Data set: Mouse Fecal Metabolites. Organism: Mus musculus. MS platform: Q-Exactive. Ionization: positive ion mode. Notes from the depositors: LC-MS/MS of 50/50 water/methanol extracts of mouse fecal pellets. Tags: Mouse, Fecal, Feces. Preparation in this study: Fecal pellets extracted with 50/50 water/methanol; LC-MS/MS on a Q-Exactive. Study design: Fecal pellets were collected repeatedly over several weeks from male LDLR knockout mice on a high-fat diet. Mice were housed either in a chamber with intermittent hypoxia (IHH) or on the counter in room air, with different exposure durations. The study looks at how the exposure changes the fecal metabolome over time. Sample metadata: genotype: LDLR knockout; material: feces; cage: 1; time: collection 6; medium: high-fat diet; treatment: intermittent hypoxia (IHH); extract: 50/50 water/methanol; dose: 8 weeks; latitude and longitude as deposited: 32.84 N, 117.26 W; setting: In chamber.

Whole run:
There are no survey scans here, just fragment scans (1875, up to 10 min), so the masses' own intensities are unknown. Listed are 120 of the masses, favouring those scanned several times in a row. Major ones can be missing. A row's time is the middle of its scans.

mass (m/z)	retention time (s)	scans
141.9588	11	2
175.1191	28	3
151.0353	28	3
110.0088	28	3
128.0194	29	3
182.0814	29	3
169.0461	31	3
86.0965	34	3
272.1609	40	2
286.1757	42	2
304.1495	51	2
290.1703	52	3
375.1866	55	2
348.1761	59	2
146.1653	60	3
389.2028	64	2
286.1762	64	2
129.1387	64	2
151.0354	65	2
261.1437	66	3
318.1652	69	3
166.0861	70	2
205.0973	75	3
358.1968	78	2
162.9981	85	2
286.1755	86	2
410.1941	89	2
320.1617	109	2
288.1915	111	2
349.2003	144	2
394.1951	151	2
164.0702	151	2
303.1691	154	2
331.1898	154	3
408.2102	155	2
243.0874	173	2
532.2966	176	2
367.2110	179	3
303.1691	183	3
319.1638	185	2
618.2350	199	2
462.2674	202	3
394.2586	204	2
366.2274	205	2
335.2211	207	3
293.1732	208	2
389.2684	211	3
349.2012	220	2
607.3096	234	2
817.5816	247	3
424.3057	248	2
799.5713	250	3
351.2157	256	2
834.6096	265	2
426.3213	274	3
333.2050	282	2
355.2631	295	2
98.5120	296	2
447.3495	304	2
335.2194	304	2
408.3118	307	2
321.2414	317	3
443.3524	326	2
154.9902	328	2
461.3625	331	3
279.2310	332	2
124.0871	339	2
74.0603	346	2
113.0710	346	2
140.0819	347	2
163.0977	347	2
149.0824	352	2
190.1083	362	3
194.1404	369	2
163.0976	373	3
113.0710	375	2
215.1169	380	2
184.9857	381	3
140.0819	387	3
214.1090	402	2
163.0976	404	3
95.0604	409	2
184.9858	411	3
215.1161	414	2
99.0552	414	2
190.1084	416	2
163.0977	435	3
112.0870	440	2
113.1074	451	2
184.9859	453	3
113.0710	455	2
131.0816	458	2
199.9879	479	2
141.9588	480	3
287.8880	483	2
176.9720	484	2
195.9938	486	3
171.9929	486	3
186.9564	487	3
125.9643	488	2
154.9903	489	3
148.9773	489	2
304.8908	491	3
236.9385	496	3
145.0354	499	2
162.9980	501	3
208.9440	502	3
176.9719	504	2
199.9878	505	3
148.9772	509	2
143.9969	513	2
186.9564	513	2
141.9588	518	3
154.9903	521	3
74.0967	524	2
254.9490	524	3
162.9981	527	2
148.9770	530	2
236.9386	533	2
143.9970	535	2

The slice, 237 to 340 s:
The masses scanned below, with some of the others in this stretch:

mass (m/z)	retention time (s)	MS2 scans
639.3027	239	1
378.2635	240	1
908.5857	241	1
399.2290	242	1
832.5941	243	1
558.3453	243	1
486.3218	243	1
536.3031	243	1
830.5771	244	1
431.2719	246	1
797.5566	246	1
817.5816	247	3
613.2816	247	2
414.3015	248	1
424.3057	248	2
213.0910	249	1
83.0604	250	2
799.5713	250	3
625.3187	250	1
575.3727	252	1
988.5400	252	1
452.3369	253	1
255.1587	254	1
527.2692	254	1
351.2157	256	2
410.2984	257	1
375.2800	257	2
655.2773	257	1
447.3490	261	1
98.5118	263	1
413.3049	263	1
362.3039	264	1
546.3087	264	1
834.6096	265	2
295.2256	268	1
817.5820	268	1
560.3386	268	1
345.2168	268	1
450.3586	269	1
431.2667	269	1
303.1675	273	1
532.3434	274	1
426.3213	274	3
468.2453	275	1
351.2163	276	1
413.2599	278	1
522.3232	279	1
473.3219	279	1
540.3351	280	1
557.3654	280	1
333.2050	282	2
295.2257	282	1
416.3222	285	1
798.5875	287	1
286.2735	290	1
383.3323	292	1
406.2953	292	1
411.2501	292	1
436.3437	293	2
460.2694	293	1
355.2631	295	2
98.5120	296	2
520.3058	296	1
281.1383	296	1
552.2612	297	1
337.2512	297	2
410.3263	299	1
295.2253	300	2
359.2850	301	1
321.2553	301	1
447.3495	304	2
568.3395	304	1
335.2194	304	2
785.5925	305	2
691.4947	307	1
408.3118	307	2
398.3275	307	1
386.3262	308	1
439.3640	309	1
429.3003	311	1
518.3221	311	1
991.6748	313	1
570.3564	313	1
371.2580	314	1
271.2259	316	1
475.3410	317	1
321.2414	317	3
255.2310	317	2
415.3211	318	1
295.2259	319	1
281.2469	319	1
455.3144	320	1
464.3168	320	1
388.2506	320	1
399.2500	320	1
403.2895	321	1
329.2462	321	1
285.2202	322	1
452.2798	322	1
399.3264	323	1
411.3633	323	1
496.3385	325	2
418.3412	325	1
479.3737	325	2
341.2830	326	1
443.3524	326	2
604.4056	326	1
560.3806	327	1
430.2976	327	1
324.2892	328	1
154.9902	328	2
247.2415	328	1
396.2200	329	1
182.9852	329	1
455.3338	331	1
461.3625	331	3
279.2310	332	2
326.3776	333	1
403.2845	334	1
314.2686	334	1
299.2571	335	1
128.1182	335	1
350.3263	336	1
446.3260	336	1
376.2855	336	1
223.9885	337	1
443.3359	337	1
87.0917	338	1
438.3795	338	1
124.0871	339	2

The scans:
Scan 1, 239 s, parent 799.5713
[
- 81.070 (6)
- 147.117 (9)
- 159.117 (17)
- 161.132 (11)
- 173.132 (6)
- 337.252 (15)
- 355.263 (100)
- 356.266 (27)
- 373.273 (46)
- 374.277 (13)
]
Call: Ion formula probably C48H79O9+. Another ion of the same compound would help confirm this. (p = 0.61).
Assigned peaks:
  81.070: C6H9+
  147.117: C11H15+
  159.117: C12H15+
  161.132: C12H17+
  173.132: C13H17+
  337.252: C24H33O+
  355.263: C24H35O2+
  373.273: C24H37O3+

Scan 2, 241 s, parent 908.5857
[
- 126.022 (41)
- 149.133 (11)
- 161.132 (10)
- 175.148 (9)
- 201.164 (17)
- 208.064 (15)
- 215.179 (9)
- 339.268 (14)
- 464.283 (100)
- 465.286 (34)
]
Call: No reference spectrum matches. No confident formula. Low-mass fragments fit 161.132 C12H17+, 149.133 C11H17+.

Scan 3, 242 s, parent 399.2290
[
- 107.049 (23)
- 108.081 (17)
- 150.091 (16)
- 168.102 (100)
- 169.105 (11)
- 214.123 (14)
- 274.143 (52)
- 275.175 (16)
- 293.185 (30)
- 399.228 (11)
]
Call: C23H31N2O4+; most likely C23H30N2O4 as [M+H]+. No structure assigned. (p = 0.83).
Assigned peaks:
  107.049: C7H7O+
  108.081: C7H10N+
  150.091: C9H12NO+
  168.102: C9H14NO2+
  214.123: C14H16NO+
  274.143: C16H20NO3+
  275.175: C16H23N2O2+
  293.185: C16H25N2O3+
  399.228: C23H31N2O4+ (precursor)

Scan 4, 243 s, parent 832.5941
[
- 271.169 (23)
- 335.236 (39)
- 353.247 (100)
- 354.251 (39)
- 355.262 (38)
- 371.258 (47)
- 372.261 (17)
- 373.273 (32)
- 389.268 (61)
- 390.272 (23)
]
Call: Ion formula probably C48H82NO10+. (p = 0.52).
Assigned peaks:
  271.169: C18H23O2+
  335.236: C24H31O+
  353.247: C24H33O2+
  355.262: C24H35O2+
  371.258: C24H35O3+
  373.273: C24H37O3+
  389.268: C24H37O4+

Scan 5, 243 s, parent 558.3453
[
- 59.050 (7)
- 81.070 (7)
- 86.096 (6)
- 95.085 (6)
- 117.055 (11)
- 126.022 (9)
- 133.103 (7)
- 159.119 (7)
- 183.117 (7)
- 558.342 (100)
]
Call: C29H52NO7S+; most likely C29H51NO7S as [M+H]+. No structure assigned. (p = 0.86). Likely class: Steroids and steroid derivatives. This scan alone may not settle the call.
Assigned peaks:
  59.050: C3H7O+
  81.070: C6H9+
  86.096: C5H12N+
  95.085: C7H11+
  117.055: C5H9O3+
  126.022: C2H8NO3S+
  183.117: C14H15+
  558.342: C29H52NO7S+ (precursor)

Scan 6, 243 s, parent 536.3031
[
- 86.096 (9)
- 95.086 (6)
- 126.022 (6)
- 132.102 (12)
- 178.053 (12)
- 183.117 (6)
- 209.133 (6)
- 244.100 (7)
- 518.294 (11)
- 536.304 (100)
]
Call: Ion formula probably C27H47NNaO6S+. Another ion of the same compound would help confirm this. (p = 0.66).
Assigned peaks:
  86.096: C5H12N+
  95.086: C7H11+
  126.022: C2H8NO3S+
  132.102: C6H14NO2+
  178.053: C6H12NO3S+
  244.100: C11H18NO3S+
  518.294: C27H45NNaO5S+
  536.304: C27H47NNaO6S+ (precursor)

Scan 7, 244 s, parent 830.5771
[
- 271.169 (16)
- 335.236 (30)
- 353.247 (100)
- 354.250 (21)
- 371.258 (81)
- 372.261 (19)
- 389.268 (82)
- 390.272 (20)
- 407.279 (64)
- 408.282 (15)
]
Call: [2M+NH4]+ of C24H38O5; best candidate, uncertain: 3-alpha-7-beta-12-keto, CC(CCC(=O)O)C1CCC2C3C(O)CC4CC(O)CCC4(C)C3CC(=O)C12C. (p = 0.52). Likely class: Steroids and steroid derivatives. Another ion of the same compound would help confirm this.
Assigned peaks:
  271.169: C18H23O2+
  335.236: C24H31O+
  353.247: C24H33O2+
  371.258: C24H35O3+
  389.268: C24H37O4+
  407.279: C24H39O5+

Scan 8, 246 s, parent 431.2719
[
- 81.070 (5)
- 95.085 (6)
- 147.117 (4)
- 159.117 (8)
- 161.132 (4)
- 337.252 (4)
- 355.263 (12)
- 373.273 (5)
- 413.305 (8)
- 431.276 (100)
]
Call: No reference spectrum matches. No confident formula. Low-mass fragments fit 161.132 C12H17+, 159.117 C12H15+, 147.117 C11H15+, 95.085 C7H11+, 81.070 C6H9+.

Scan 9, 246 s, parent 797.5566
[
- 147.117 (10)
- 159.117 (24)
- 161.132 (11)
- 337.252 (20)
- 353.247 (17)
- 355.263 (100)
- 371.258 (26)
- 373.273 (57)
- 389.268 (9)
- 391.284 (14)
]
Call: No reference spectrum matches. No confident formula. Low-mass fragments fit 161.132 C12H17+, 159.117 C12H15+, 147.117 C11H15+.

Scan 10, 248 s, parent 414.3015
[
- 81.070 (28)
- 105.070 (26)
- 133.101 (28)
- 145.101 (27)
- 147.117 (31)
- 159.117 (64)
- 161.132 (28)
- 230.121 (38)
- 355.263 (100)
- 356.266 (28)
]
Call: Tentatively Glycoursodeoxycholic acid, CC(CCC(=O)NCC(=O)O)C1CCC2C3C(O)CC4CC(O)CCC4(C)C3CCC12C or a related isomer (C26H43NO5, [M+H-2H2O]+). (p = 0.69). Likely class: Steroids and steroid derivatives.
Structure candidates, most likely first:
  0.20 Glycoursodeoxycholic acid, CC(CCC(=O)NCC(=O)O)C1CCC2C3C(O)CC4CC(O)CCC4(C)C3CCC12C as [M+H-2H2O]+
  0.08 Glycohyodeoxycholic acid, CC(CCC(=O)NCC(=O)O)C1CCC2C3CC(O)C4CC(O)CCC4(C)C3CCC12C as [M+H-2H2O]+
  0.07 CC(CCC(=O)O)C1CCC2C3C(O)CC4CC(OC(=O)CN)CCC4(C)C3CCC12C as [M+H-2H2O]+
  0.04 CC(CCC(=O)NCC(=O)O)C1CCC2C3CC=C4CC(O)CCC4(C)C3CCC12C as [M+H-H2O]+
  0.61 other
Assigned peaks:
  81.070: C6H9+
  105.070: C8H9+
  133.101: C10H13+
  145.101: C11H13+
  147.117: C11H15+
  159.117: C12H15+
  161.132: C12H17+
  355.263: C24H35O2+

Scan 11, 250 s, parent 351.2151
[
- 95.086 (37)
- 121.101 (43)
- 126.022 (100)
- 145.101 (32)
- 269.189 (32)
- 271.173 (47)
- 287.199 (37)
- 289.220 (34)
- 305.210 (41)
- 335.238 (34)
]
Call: Composition C20H31O5+; not identified further. (p = 0.98).
Assigned peaks:
  95.086: C7H11+
  121.101: C9H13+
  145.101: C11H13+
  269.189: C19H25O+
  287.199: C19H27O2+
  305.210: C19H29O3+

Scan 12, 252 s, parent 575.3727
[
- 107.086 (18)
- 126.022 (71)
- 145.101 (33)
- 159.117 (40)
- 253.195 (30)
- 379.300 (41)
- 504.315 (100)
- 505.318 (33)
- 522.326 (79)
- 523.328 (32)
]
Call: Tentatively CC(CCCC(C)C1CCC2C3C(O)CC4CC(O)CCC4(C)C3CC(O)C12C)C(=O)NCCS(=O)(=O)O or a related isomer (C29H51NO7S, [M+NH4]+). (p = 0.52). Likely class: Steroids and steroid derivatives.
Structure candidates for C29H51NO7S [M+NH4]+, most likely first:
  0.27 CC(CCCC(C)C1CCC2C3C(O)CC4CC(O)CCC4(C)C3CC(O)C12C)C(=O)NCCS(=O)(=O)O
  0.03 CC(CCCC(C)C1CCC2C3C(O)CC4CC(O)CC(O)C4(C)C3CCC12C)C(=O)NCCS(=O)(=O)O
  0.70 other
Assigned peaks:
  107.086: C8H11+
  126.022: C2H8NO3S+
  145.101: C11H13+
  159.117: C12H15+
  253.195: C19H25+
  504.315: C29H46NO4S+
  522.326: C29H48NO5S+

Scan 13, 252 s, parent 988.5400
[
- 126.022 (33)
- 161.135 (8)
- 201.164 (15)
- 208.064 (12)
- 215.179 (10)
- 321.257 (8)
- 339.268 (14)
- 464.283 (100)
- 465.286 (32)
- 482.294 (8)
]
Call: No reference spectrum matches. No confident formula.

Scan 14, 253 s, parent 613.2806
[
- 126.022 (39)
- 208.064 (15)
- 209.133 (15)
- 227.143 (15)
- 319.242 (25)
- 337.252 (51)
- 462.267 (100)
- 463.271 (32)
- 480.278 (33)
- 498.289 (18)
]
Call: Tentatively 3-Sulfocholyltaurine, CC(CCC(=O)NCCS(=O)(=O)O)C1CCC2C3C(O)CC4CC(OS(=O)(=O)O)CCC4(C)C3CC(O)C12C or a related isomer (C26H45NO10S2, [M+NH4]+). (p = 0.52). Likely class: Steroids and steroid derivatives.
Structure candidates for C26H45NO10S2 [M+NH4]+, most likely first:
  0.28 3-Sulfocholyltaurine, CC(CCC(=O)NCCS(=O)(=O)O)C1CCC2C3C(O)CC4CC(OS(=O)(=O)O)CCC4(C)C3CC(O)C12C
  0.14 CC(CCC(=O)NCCS(=O)(=O)O)C1CCC2C3C(OS(=O)(=O)O)CC4CC(O)CCC4(C)C3CC(O)C12C
  0.03 CC(CCC(=O)NCCS(=O)(=O)O)C1CCC2C3C(O)CC4CC(O)CCC4(C)C3CC(OS(=O)(=O)O)C12C (in silico)
  0.55 other
Assigned peaks:
  126.022: C2H8NO3S+
  208.064: C7H14NO4S+
  227.143: C16H19O+
  462.267: C22H40NO9+
  480.278: C22H42NO10+
  498.289: C23H48NO6S2+

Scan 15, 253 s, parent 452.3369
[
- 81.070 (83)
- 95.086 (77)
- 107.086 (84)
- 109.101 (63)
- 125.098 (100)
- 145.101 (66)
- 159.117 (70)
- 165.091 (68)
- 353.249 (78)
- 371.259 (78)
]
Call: Ion formula probably C26H46NO5+. (p = 0.76).
Assigned peaks:
  81.070: C6H9+
  95.086: C7H11+
  107.086: C8H11+
  109.101: C8H13+
  145.101: C11H13+
  159.117: C12H15+
  165.091: C10H13O2+
  353.249: C24H33O2+
  371.259: C24H35O3+

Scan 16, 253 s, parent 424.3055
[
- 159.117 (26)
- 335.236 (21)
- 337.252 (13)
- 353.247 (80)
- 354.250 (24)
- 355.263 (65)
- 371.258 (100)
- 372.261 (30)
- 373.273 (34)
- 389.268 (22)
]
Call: Comes out with scan 7, and the two masses fit one molecule, C24H38O5, as [2M+NH4]+ there and [M+NH4]+ here. Tentatively 3-alpha-7-beta-12-keto, CC(CCC(=O)O)C1CCC2C3C(O)CC4CC(O)CCC4(C)C3CC(=O)C12C or a related isomer (C24H38O5, [M+NH4]+). (p = 0.65). Likely class: Steroids and steroid derivatives.
Structure candidates for C24H38O5 [M+NH4]+, most likely first:
  0.42 3-alpha-7-beta-12-keto, CC(CCC(=O)O)C1CCC2C3C(O)CC4CC(O)CCC4(C)C3CC(=O)C12C
  0.11 6alpha,7alpha-Dihydroxy-3-oxo-5beta-cholan-24-oic Acid, CC(CCC(=O)O)C1CCC2C3C(O)C(O)C4CC(=O)CCC4(C)C3CCC12C
  0.05 6beta,12alpha-Dihydroxy-3-oxo-5beta-cholan-24-oic Acid, CC(CCC(=O)O)C1CCC2C3CC(O)C4CC(=O)CCC4(C)C3CC(O)C12C
  0.04 CC(CCC(=O)O)C1CCC2C3CCC4CC(O)CC(=O)C4(C)C3CC(O)C12C
  0.03 CC(CCC(=O)O)C1CCC2C3OC(=O)CC4CC(O)CCC4(C)C3CCC12C
  0.35 other
Assigned peaks:
  159.117: C12H15+
  335.236: C24H31O+
  353.247: C24H33O2+
  371.258: C24H35O3+
  389.268: C24H37O4+

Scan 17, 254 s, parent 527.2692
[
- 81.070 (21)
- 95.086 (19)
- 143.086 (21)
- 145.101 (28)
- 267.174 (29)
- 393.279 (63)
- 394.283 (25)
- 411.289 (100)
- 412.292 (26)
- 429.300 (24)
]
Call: C27H43O8S+; most likely C27H42O8S as [M+H]+. No structure assigned. (p = 0.75). Likely class: Steroids and steroid derivatives.
Assigned peaks:
  81.070: C6H9+
  95.086: C7H11+
  143.086: C11H11+
  145.101: C11H13+
  267.174: C19H23O+
  429.300: C27H41O4+

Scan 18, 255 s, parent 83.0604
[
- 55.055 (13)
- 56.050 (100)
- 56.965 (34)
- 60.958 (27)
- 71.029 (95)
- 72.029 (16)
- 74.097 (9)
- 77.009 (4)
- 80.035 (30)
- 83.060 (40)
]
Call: Composition C4H7N2+; not identified further. This scan alone may not settle the call. Much of the strong signal is not assigned to this ion.

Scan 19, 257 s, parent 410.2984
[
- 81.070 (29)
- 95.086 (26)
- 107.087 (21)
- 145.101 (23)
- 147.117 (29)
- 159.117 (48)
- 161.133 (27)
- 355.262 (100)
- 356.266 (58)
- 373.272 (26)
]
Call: Likely Muricholic acid, CC(CCC(=O)O)C1CCC2C3C(O)C(O)C4CC(O)CCC4(C)C3CCC12C or a close isomer (C24H40O5, [M+H]+). (p = 0.86) Likely class: Steroids and steroid derivatives. What was isolated is the M+1 isotope of that ion.

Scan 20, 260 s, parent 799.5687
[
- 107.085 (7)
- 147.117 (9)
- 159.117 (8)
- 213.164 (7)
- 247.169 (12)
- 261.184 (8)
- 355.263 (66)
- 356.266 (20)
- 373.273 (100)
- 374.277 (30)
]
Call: Ion formula probably C48H79O9+. Another ion of the same compound would help confirm this. (p = 0.67).
Assigned peaks:
  107.085: C8H11+
  147.117: C11H15+
  159.117: C12H15+
  213.164: C16H21+
  247.169: C16H23O2+
  261.184: C17H25O2+
  355.263: C24H35O2+
  373.273: C24H37O3+

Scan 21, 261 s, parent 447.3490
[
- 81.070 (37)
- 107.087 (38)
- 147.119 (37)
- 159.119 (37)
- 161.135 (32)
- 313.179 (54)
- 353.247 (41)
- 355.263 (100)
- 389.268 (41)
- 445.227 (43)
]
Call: Ion formula probably C28H47O4+. This scan alone may not settle the call. Much of the strong signal is not assigned to this ion.

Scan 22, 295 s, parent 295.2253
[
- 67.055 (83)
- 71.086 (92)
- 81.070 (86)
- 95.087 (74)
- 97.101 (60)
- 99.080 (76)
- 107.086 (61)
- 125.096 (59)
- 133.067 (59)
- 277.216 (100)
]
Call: Composition C18H31O3+; not identified further. (p = 1.00).
Assigned peaks:
  67.055: C5H7+
  71.086: C5H11+
  81.070: C6H9+
  95.087: C7H11+
  97.101: C7H13+
  99.080: C6H11O+
  107.086: C8H11+
  125.096: C8H13O+
  277.216: C18H29O2+

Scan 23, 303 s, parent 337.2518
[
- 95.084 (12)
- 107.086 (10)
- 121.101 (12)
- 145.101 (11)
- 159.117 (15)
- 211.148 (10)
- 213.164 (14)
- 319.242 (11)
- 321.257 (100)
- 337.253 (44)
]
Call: Precursor ion composition C24H33O+; no structure assigned.
Assigned peaks:
  107.086: C8H11+
  121.101: C9H13+
  145.101: C11H13+
  159.117: C12H15+
  211.148: C16H19+
  213.164: C16H21+
  319.242: C24H31+
  337.253: C24H33O+ (precursor)

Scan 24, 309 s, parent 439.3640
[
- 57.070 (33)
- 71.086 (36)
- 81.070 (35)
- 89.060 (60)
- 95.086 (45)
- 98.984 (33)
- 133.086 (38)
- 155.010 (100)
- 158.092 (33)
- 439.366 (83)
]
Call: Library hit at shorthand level: FA 18:1 amide of arginine | C24H46N4O3 | [M+H]+. Class: N-acyl amide.
Assigned peaks:
  57.070: C4H9+
  71.086: C5H11+
  81.070: C6H9+
  95.086: C7H11+
  158.092: C6H12N3O2+
  439.366: C24H47N4O3+ (precursor)

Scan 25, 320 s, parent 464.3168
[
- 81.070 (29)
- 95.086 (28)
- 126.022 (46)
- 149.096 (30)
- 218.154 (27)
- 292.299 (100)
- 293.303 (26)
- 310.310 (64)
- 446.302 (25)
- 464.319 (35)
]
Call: Probably LPE O-18:2, C23H46NO6P, as [M+H]+. (p = 0.83).
Assigned peaks:
  81.070: C6H9+
  95.086: C7H11+
  149.096: C10H13O+
  218.154: C14H20NO+
  292.299: C20H38N+
  310.310: C20H40NO+
  446.302: C23H45NO5P+

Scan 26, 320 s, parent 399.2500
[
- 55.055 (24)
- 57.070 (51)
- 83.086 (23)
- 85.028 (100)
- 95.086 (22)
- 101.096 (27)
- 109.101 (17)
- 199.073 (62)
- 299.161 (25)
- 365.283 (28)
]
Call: Likely Tri(butoxyethyl)phosphate, CCCCOCCOP(=O)(OCCOCCCC)OCCOCCCC (C18H39O7P, [M+H]+). (p = 0.85).
Structure candidates for C18H39O7P [M+H]+, most likely first:
  0.85 Tri(butoxyethyl)phosphate, CCCCOCCOP(=O)(OCCOCCCC)OCCOCCCC
  0.15 other
Assigned peaks:
  55.055: C4H7+
  57.070: C4H9+
  83.086: C6H11+
  85.028: C4H5O2+
  95.086: C7H11+
  101.096: C6H13O+
  109.101: C8H13+
  199.073: C6H16O5P+
  299.161: C12H28O6P+

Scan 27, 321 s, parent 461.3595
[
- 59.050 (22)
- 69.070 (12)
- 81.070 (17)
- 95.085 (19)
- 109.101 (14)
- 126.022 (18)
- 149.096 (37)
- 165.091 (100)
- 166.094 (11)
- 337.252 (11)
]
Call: C29H49O4+; most likely C29H48O4 as [M+H]+. No structure assigned. (p = 0.87). Likely class: Prenol lipids.
Structure candidates for C29H48O4 [M+H]+, most likely first:
  0.25 13'-carboxy-alpha-tocopherol, Cc1c(C)c2c(c(C)c1O)CCC(C)(CCCC(C)CCCC(C)CCCC(C)C(=O)O)O2
  0.04 CC(=CCCC(C)(O)CCc1c(C)c(O)c(C)c(C)c1O)CCC=C(C)CCCC(C)(C)O
  0.71 other
Assigned peaks:
  59.050: C3H7O+
  69.070: C5H9+
  81.070: C6H9+
  95.085: C7H11+
  109.101: C8H13+
  149.096: C10H13O+
  165.091: C10H13O2+

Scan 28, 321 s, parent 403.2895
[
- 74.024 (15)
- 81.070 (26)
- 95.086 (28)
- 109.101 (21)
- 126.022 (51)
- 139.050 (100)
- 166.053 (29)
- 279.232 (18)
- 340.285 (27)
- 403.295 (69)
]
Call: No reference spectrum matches. No confident formula. Low-mass fragments fit 109.101 C8H13+, 95.086 C7H11+, 81.070 C6H9+, 74.024 C2H4NO2+.

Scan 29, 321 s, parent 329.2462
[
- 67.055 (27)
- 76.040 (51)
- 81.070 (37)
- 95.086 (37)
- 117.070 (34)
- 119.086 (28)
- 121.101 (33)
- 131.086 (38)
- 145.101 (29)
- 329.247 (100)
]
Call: Composition C22H33O2+; not identified further. (p = 1.00).
Assigned peaks:
  67.055: C5H7+
  81.070: C6H9+
  95.086: C7H11+
  117.070: C9H9+
  119.086: C9H11+
  121.101: C9H13+
  131.086: C10H11+
  145.101: C11H13+
  329.247: C22H33O2+ (precursor)

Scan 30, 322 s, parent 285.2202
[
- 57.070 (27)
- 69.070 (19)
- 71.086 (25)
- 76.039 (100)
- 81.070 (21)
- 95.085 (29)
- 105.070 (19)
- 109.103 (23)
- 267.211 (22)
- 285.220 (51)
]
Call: Composition C18H30NaO+; not identified further. Another ion of the same compound would help confirm this. (p = 0.95).
Assigned peaks:
  57.070: C4H9+
  69.070: C5H9+
  71.086: C5H11+
  81.070: C6H9+
  95.085: C7H11+
  105.070: C8H9+
  285.220: C18H30NaO+ (precursor)

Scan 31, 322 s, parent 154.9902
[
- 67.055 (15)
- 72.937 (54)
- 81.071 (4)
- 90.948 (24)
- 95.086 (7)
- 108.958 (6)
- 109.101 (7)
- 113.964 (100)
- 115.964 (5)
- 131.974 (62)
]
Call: Likely inorganic or metal-containing ion. (p = 0.80)

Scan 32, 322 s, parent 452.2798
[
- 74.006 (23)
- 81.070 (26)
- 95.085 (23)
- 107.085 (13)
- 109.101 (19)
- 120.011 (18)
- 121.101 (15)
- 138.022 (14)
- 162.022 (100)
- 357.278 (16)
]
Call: C23H43NNaO4S+; most likely C23H43NO4S as [M+Na]+. No structure assigned. Another ion of the same compound would help confirm this. (p = 0.72).
Assigned peaks:
  74.006: C2H4NS+
  81.070: C6H9+
  95.085: C7H11+
  107.085: C8H11+
  109.101: C8H13+
  120.011: C3H6NO2S+
  121.101: C9H13+
  138.022: C3H8NO3S+
  162.022: C5H8NO3S+
  357.278: C22H38NaO2+

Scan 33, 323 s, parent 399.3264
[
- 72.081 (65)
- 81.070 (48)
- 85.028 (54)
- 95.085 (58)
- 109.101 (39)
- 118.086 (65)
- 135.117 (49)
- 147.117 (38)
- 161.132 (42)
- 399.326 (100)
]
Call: Composition C27H43O2+; not identified further. (p = 0.95). Likely class: Steroids and steroid derivatives.
Structure candidates, most likely first:
  0.11 3-hydroxy-5-cholestenoic acid, CC(CCCC(C)C1CCC2C3CC=C4CC(O)CCC4(C)C3CCC12C)C(=O)O as [M+H-H2O]+
  0.08 3beta,7beta-Dihydroxy-5beta-cholestan-26-oic acid, CC(CCCC(C)C1CCC2C3C(O)CC4CC(O)CCC4(C)C3CCC12C)C(=O)O as [M+H-2H2O]+
  0.03 CC(CCC(O)C(C)C(=O)O)C1CCC2C3CCC4CC(O)CCC4(C)C3CCC12C as [M+H-2H2O]+
  0.78 other
Assigned peaks:
  81.070: C6H9+
  85.028: C4H5O2+
  95.085: C7H11+
  109.101: C8H13+
  135.117: C10H15+
  147.117: C11H15+
  161.132: C12H17+
  399.326: C27H43O2+ (precursor)

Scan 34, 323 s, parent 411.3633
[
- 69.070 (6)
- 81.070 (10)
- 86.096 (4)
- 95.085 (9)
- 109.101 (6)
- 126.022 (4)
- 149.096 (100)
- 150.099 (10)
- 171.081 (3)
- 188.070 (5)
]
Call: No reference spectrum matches. Candidate ion formulas, none certain: C29H47O+ 0.30. Low-mass fragments fit 109.101 C8H13+, 95.085 C7H11+, 81.070 C6H9+, 69.070 C5H9+.

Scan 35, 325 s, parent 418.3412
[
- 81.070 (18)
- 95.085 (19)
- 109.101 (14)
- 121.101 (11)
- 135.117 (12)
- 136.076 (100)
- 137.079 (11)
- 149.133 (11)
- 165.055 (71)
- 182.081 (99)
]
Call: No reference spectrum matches. No confident formula. Low-mass fragments fit 149.133 C11H17+, 135.117 C10H15+, 121.101 C9H13+, 109.101 C8H13+, 95.085 C7H11+, 81.070 C6H9+.

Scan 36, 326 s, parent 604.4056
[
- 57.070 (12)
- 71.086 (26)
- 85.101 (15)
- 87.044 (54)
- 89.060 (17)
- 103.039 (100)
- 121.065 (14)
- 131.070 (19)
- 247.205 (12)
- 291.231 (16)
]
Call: Tentatively CCCCCCCCCc1ccc(OCCOCCOCCOCCOCCOCCOCCOCC(=O)O)cc1 or a related isomer (C31H54O10, [M+NH4]+). (p = 0.52). Likely class: Phenol ethers.
Structure candidates for C31H54O10 [M+NH4]+, most likely first:
  0.39 CCCCCCCCCc1ccc(OCCOCCOCCOCCOCCOCCOCCOCC(=O)O)cc1
  0.05 CCC(C)CCC(CC)c1ccc(OCCOCCOCCOCCOCCOCCOCCOCC(=O)O)cc1
  0.03 CCCCCCC(C)(C)c1ccc(OCCOCCOCCOCCOCCOCCOCCOCC(=O)O)cc1 (in silico)
  0.53 other
Assigned peaks:
  57.070: C4H9+
  71.086: C5H11+
  85.101: C6H13+
  87.044: C4H7O2+
  89.060: C4H9O2+
  103.039: C4H7O3+
  121.065: C8H9O+
  131.070: C6H11O3+
  247.205: C17H27O+
  291.231: C19H31O2+

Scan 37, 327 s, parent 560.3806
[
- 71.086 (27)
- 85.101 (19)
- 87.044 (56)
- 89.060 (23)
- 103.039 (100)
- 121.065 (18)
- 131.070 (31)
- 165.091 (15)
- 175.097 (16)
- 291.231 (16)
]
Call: Tentatively CCCCCCCCCc1ccc(OCCOCCOCCOCCOCCOCCOCC(=O)O)cc1 or a related isomer (C29H50O9, [M+NH4]+). (p = 0.52).
Structure candidates for C29H50O9 [M+NH4]+, most likely first:
  0.36 CCCCCCCCCc1ccc(OCCOCCOCCOCCOCCOCCOCC(=O)O)cc1
  0.08 CCC(C)CCC(CC)c1ccc(OCCOCCOCCOCCOCCOCCOCC(=O)O)cc1
  0.56 other
Assigned peaks:
  71.086: C5H11+
  85.101: C6H13+
  87.044: C4H7O2+
  89.060: C4H9O2+
  103.039: C4H7O3+
  121.065: C8H9O+
  131.070: C6H11O3+
  165.091: C10H13O2+
  175.097: C8H15O4+
  291.231: C19H31O2+

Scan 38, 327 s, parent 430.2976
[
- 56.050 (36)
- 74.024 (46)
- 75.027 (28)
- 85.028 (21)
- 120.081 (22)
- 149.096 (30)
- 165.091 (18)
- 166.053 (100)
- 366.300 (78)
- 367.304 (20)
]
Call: Comes out with scan 32, and the two masses fit one molecule, C23H43NO4S, as [M+Na]+ there and [M+H]+ here. So this ion is probably C23H44NO4S+.
Assigned peaks:
  56.050: C3H6N+
  74.024: C2H4NO2+
  75.027: C3H7S+
  85.028: C4H5O2+
  120.081: C8H10N+
  149.096: C10H13O+
  165.091: C10H13O2+
  166.053: C5H12NO3S+
  366.300: C22H40NO3+

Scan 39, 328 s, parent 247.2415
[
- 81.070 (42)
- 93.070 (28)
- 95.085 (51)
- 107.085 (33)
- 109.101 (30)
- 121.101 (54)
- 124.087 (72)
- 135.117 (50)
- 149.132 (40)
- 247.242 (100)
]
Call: Composition C18H31+; not identified further. (p = 1.00).
Assigned peaks:
  81.070: C6H9+
  93.070: C7H9+
  95.085: C7H11+
  107.085: C8H11+
  109.101: C8H13+
  121.101: C9H13+
  135.117: C10H15+
  149.132: C11H17+
  247.242: C18H31+ (precursor)

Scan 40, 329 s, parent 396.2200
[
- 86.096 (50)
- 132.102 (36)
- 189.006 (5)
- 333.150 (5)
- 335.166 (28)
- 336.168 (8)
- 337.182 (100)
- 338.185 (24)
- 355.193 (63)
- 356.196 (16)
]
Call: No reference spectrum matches. Candidate ion formulas, none certain: C21H34NO4S+ 0.76. The first would be C21H33NO4S as [M+H]+. Under C21H34NO4S+: assigned product ions: 355.193 C19H31O4S+, 337.182 C19H29O3S+, 335.166 C19H27O3S+, 333.150 C19H25O3S+, 132.102 C6H14NO2+, 86.096 C5H12N+.

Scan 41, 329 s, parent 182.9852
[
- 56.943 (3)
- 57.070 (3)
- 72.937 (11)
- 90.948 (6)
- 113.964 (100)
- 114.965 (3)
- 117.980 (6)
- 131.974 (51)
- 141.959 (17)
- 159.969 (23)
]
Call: Likely inorganic or metal-containing ion. (p = 0.80)

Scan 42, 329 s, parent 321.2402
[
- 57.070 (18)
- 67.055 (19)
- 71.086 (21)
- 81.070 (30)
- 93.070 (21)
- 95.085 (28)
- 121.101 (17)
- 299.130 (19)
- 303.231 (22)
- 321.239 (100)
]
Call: Formula C20H32O3, ion [M+H]+. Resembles Grindelic acid (CC1=CCC2C(C)(C)CCCC2(C)C12CCC(C)(CC(=O)O)O2) but not peak for peak; possibly an isomer. The isomer FA 20:4;O fits about as well. Class: Lipids and lipid-like molecules > Prenol lipids.
Assigned peaks:
  57.070: C4H9+
  67.055: C5H7+
  81.070: C6H9+
  93.070: C7H9+
  95.085: C7H11+
  121.101: C9H13+
  321.239: C20H33O3+ (precursor)

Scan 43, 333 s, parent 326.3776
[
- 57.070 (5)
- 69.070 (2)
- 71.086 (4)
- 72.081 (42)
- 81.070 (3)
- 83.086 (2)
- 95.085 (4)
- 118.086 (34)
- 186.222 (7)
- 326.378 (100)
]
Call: Ion formula probably C22H48N+. This scan alone may not settle the call. (p = 0.79).
Assigned peaks:
  57.070: C4H9+
  69.070: C5H9+
  71.086: C5H11+
  72.081: C4H10N+
  83.086: C6H11+
  186.222: C12H28N+
  326.378: C22H48N+ (precursor)

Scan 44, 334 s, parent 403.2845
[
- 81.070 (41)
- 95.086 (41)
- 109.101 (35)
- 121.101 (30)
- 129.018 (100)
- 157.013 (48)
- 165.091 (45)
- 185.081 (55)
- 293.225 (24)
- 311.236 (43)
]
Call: Ion formula probably C25H39O4+. This scan alone may not settle the call. (p = 0.71).
Assigned peaks:
  81.070: C6H9+
  95.086: C7H11+
  109.101: C8H13+
  121.101: C9H13+
  129.018: C5H5O4+
  165.091: C10H13O2+
  185.081: C9H13O4+
  293.225: C22H29+
  311.236: C22H31O+

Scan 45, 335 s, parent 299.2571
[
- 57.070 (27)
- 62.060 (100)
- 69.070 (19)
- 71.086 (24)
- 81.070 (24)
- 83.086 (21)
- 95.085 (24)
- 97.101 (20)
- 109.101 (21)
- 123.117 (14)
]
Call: Composition C18H35O3+; not identified further. (p = 1.00). Likely class: Fatty Acyls.
Structure candidates for C18H34O3 [M+H]+, most likely first:
  0.12 10-Oxooctadecanoic acid, CCCCCCCCC(=O)CCCCCCCCC(=O)O
  0.07 FA 18:1+1O, CCCCCCCCC1OC1CCCCCCCC(=O)O
  0.81 other
Assigned peaks:
  57.070: C4H9+
  69.070: C5H9+
  71.086: C5H11+
  81.070: C6H9+
  83.086: C6H11+
  95.085: C7H11+
  97.101: C7H13+
  109.101: C8H13+
  123.117: C9H15+

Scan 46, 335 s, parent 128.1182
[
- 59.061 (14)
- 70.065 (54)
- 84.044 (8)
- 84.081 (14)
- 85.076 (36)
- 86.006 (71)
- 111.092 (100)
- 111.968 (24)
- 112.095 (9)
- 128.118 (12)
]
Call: C6H14N3+; most likely C6H13N3 as [M+H]+. No structure assigned. (p = 0.80).
Assigned peaks:
  59.061: C2H7N2+
  70.065: C4H8N+
  84.081: C5H10N+
  85.076: C4H9N2+
  111.092: C6H11N2+
  128.118: C6H14N3+ (precursor)

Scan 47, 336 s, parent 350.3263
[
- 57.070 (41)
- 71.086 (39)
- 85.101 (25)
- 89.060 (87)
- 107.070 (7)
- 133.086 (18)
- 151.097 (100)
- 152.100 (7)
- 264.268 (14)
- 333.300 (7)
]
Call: Tentatively 2-[2-(2-tridecoxyethoxy)ethoxy]ethanol, CCCCCCCCCCCCCOCCOCCOCCO or a related isomer (C19H40O4, [M+NH4]+). (p = 0.58). Likely class: Organooxygen compounds.
Assigned peaks:
  57.070: C4H9+
  71.086: C5H11+
  85.101: C6H13+
  107.070: C4H11O3+
  151.097: C6H15O4+
  264.268: C18H34N+
  333.300: C19H41O4+

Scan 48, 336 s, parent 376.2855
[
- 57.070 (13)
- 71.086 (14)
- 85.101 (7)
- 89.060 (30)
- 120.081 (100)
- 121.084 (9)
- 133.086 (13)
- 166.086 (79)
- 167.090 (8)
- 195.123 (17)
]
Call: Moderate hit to N-Tetradecanoylphenylalanine, CCCCCCCCCCCCCC(=O)NC(Cc1ccccc1)C(=O)O; C23H37NO3 as [M+H]+. The formula is firmer than the structure. Chain isomers are possible.
Assigned peaks:
  57.070: C4H9+
  71.086: C5H11+
  85.101: C6H13+
  120.081: C8H10N+
  166.086: C9H12NO2+

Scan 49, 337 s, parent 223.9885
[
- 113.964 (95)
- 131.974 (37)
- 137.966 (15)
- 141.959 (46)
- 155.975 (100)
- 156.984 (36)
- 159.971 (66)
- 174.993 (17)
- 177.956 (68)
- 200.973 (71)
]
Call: Likely inorganic or metal-containing ion. (p = 0.80)

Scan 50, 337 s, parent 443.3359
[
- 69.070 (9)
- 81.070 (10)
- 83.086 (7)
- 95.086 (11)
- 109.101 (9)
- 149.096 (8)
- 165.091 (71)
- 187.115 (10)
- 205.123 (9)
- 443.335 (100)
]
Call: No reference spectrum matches. No confident formula. Low-mass fragments fit 109.101 C8H13+, 95.086 C7H11+, 83.086 C6H11+, 81.070 C6H9+, 69.070 C5H9+.

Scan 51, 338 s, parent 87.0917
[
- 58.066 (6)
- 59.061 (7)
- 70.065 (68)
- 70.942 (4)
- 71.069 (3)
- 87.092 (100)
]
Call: [M+H]+ of C4H10N2; best candidate, uncertain: Piperazine, C1CNCCN1. (p = 0.70).
Structure candidates for C4H10N2 [M+H]+, most likely first:
  0.70 Piperazine, C1CNCCN1
  0.04 pyrrolidin-3-amine, NC1CCNC1
  0.26 other
Assigned peaks:
  58.066: C3H8N+
  59.061: C2H7N2+
  70.065: C4H8N+
  87.092: C4H11N2+ (precursor)

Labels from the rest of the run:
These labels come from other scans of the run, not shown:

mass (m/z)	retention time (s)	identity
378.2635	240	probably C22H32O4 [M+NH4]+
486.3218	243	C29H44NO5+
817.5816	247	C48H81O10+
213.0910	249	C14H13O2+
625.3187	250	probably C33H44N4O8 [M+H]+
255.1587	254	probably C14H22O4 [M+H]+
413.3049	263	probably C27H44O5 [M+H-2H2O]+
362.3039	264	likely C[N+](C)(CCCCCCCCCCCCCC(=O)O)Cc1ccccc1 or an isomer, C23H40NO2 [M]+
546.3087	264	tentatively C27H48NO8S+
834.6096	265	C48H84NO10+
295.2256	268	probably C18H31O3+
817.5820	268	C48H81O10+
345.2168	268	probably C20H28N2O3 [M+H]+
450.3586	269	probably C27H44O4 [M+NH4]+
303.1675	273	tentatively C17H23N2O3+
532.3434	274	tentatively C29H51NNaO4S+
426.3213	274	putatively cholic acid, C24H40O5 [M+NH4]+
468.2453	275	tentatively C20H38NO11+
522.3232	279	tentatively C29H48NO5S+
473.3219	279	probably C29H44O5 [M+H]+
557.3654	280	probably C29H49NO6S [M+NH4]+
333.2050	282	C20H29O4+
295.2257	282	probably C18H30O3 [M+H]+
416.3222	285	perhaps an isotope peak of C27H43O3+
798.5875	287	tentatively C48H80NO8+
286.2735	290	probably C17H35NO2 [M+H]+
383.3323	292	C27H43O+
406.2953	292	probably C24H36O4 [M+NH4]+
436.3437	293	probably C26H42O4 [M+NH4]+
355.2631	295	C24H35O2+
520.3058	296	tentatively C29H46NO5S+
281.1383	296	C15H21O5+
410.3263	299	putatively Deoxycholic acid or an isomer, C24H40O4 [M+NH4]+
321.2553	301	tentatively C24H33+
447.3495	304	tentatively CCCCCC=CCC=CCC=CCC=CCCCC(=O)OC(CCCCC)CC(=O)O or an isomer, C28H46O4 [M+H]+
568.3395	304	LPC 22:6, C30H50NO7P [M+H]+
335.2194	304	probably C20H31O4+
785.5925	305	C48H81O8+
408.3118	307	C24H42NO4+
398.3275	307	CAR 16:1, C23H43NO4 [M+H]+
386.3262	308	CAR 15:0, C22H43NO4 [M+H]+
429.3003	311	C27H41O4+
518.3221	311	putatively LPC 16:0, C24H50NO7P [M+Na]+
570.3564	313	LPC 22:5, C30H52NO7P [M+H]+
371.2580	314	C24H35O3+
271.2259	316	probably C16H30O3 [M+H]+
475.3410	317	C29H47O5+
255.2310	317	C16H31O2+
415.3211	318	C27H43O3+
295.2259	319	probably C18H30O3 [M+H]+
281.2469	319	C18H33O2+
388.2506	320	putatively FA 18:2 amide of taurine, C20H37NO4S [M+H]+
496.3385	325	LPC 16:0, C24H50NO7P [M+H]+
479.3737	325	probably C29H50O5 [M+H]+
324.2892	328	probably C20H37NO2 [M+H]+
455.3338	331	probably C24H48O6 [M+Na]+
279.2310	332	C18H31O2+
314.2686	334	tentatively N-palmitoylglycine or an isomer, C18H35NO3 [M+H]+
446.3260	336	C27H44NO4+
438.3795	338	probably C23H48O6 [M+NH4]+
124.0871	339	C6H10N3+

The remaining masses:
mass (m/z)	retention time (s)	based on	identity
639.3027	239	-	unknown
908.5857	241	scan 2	unknown
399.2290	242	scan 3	probably C23H30N2O4 [M+H]+
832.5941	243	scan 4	tentatively C48H82NO10+
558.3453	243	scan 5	probably C29H51NO7S [M+H]+
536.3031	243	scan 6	tentatively C27H47NNaO6S+
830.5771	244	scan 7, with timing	probably [2M+NH4]+ of the molecule that gives 424.3057 (tentatively 3-alpha-7-beta-12-keto or an isomer)
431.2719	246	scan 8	unknown
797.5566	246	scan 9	unknown
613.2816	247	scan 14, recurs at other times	tentatively 3-Sulfocholyltaurine or an isomer, C26H45NO10S2 [M+NH4]+ (perhaps background, or a peak's tail)
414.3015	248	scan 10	tentatively Glycoursodeoxycholic acid or an isomer, C26H43NO5 [M+H-2H2O]+
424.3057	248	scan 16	tentatively 3-alpha-7-beta-12-keto or an isomer, C24H38O5 [M+NH4]+
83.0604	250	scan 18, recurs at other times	probably C4H7N2+ (the spectrum may be mixed) (perhaps background, or a peak's tail)
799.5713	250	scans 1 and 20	tentatively C48H79O9+
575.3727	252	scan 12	tentatively CC(CCCC(C)C1CCC2C3C(O)CC4CC(O)CCC4(C)C3CC(O)C12C)C(=O)NCCS(=O)(=O)O or an isomer, C29H51NO7S [M+NH4]+
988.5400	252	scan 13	unknown
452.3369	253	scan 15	tentatively C26H46NO5+
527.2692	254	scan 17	probably C27H42O8S [M+H]+
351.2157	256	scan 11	C20H31O5+
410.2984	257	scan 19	perhaps an isotope peak of C24H41O5+
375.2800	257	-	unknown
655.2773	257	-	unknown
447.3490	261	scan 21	tentatively C28H47O4+ (the spectrum may be mixed)
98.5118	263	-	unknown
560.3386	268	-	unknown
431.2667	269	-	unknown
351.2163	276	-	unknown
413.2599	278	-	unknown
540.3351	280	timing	probably [M+H]+ of the molecule that gives 557.3654 (C29H49NO6S)
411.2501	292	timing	probably [M+Na]+ of the molecule that gives 406.2953 (C24H36O4)
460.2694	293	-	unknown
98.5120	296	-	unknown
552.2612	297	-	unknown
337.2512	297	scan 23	C24H33O+
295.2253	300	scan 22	C18H31O3+
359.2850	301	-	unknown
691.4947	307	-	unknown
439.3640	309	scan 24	putatively FA 18:1 amide of arginine, C24H46N4O3 [M+H]+
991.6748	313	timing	probably [2M+H]+ of the molecule that gives 518.3221 (putatively LPC 16:0)
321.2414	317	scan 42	tentatively Grindelic acid or an isomer, C20H32O3 [M+H]+
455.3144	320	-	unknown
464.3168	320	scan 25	likely LPE O-18:2, C23H46NO6P [M+H]+
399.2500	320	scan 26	likely Tri(butoxyethyl)phosphate, C18H39O7P [M+H]+, usually a lab contaminant
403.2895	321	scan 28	unknown
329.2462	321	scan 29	C22H33O2+
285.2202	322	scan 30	probably C18H30NaO+
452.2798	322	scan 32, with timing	probably [M+Na]+ of the molecule that gives 430.2976 (C23H43NO4S)
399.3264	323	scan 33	C27H43O2+
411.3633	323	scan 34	unknown
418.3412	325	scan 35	unknown
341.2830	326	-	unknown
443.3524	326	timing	probably [M+H-2H2O]+ of the molecule that gives 479.3737 (C29H50O5)
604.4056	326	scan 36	tentatively CCCCCCCCCc1ccc(OCCOCCOCCOCCOCCOCCOCCOCC(=O)O)cc1 or an isomer, C31H54O10 [M+NH4]+, usually a lab contaminant
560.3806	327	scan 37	tentatively CCCCCCCCCc1ccc(OCCOCCOCCOCCOCCOCCOCC(=O)O)cc1 or an isomer, C29H50O9 [M+NH4]+, usually a lab contaminant
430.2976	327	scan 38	probably C23H43NO4S [M+H]+
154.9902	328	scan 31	probably an inorganic or metal-containing ion
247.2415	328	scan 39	C18H31+
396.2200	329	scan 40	unknown
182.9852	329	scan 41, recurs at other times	probably an inorganic or metal-containing ion (perhaps background, or a peak's tail)
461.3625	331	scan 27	probably C29H48O4 [M+H]+
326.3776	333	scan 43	tentatively C22H48N+
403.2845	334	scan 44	tentatively C25H39O4+
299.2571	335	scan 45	C18H35O3+
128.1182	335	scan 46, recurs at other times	probably C6H13N3 [M+H]+ (perhaps background, or a peak's tail)
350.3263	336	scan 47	tentatively 2-[2-(2-tridecoxyethoxy)ethoxy]ethanol or an isomer, C19H40O4 [M+NH4]+, usually a lab contaminant
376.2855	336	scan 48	tentatively N-Tetradecanoylphenylalanine or an isomer, C23H37NO3 [M+H]+
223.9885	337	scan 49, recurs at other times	probably an inorganic or metal-containing ion (perhaps background, or a peak's tail)
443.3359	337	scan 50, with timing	probably [M+Na]+ of the molecule that gives 438.3795 (C23H48O6)
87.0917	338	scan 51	tentatively Piperazine, C4H10N2 [M+H]+

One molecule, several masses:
- At 248 s, 2 masses probably come from one molecule, tentatively 3-alpha-7-beta-12-keto or an isomer (C24H38O5): 424.3057 [M+NH4]+ and 830.5771 [2M+NH4]+.
- At 280 s, 2 masses probably come from one molecule, C29H49NO6S: 557.3654 [M+NH4]+ and 540.3351 [M+H]+.
- At 292 s, 2 masses probably come from one molecule, C24H36O4: 406.2953 [M+NH4]+ and 411.2501 [M+Na]+.
- At 311 s, 2 masses probably come from one molecule, putatively LPC 16:0 (C24H50NO7P): 518.3221 [M+Na]+ and 991.6748 [2M+H]+.
- At 325 s, 2 masses probably come from one molecule, C29H50O5: 479.3737 [M+H]+ and 443.3524 [M+H-2H2O]+.
- At 327 s, 2 masses probably come from one molecule, C23H43NO4S: 430.2976 [M+H]+ and 452.2798 [M+Na]+.
- At 338 s, 2 masses probably come from one molecule, C23H48O6: 438.3795 [M+NH4]+ and 443.3359 [M+Na]+.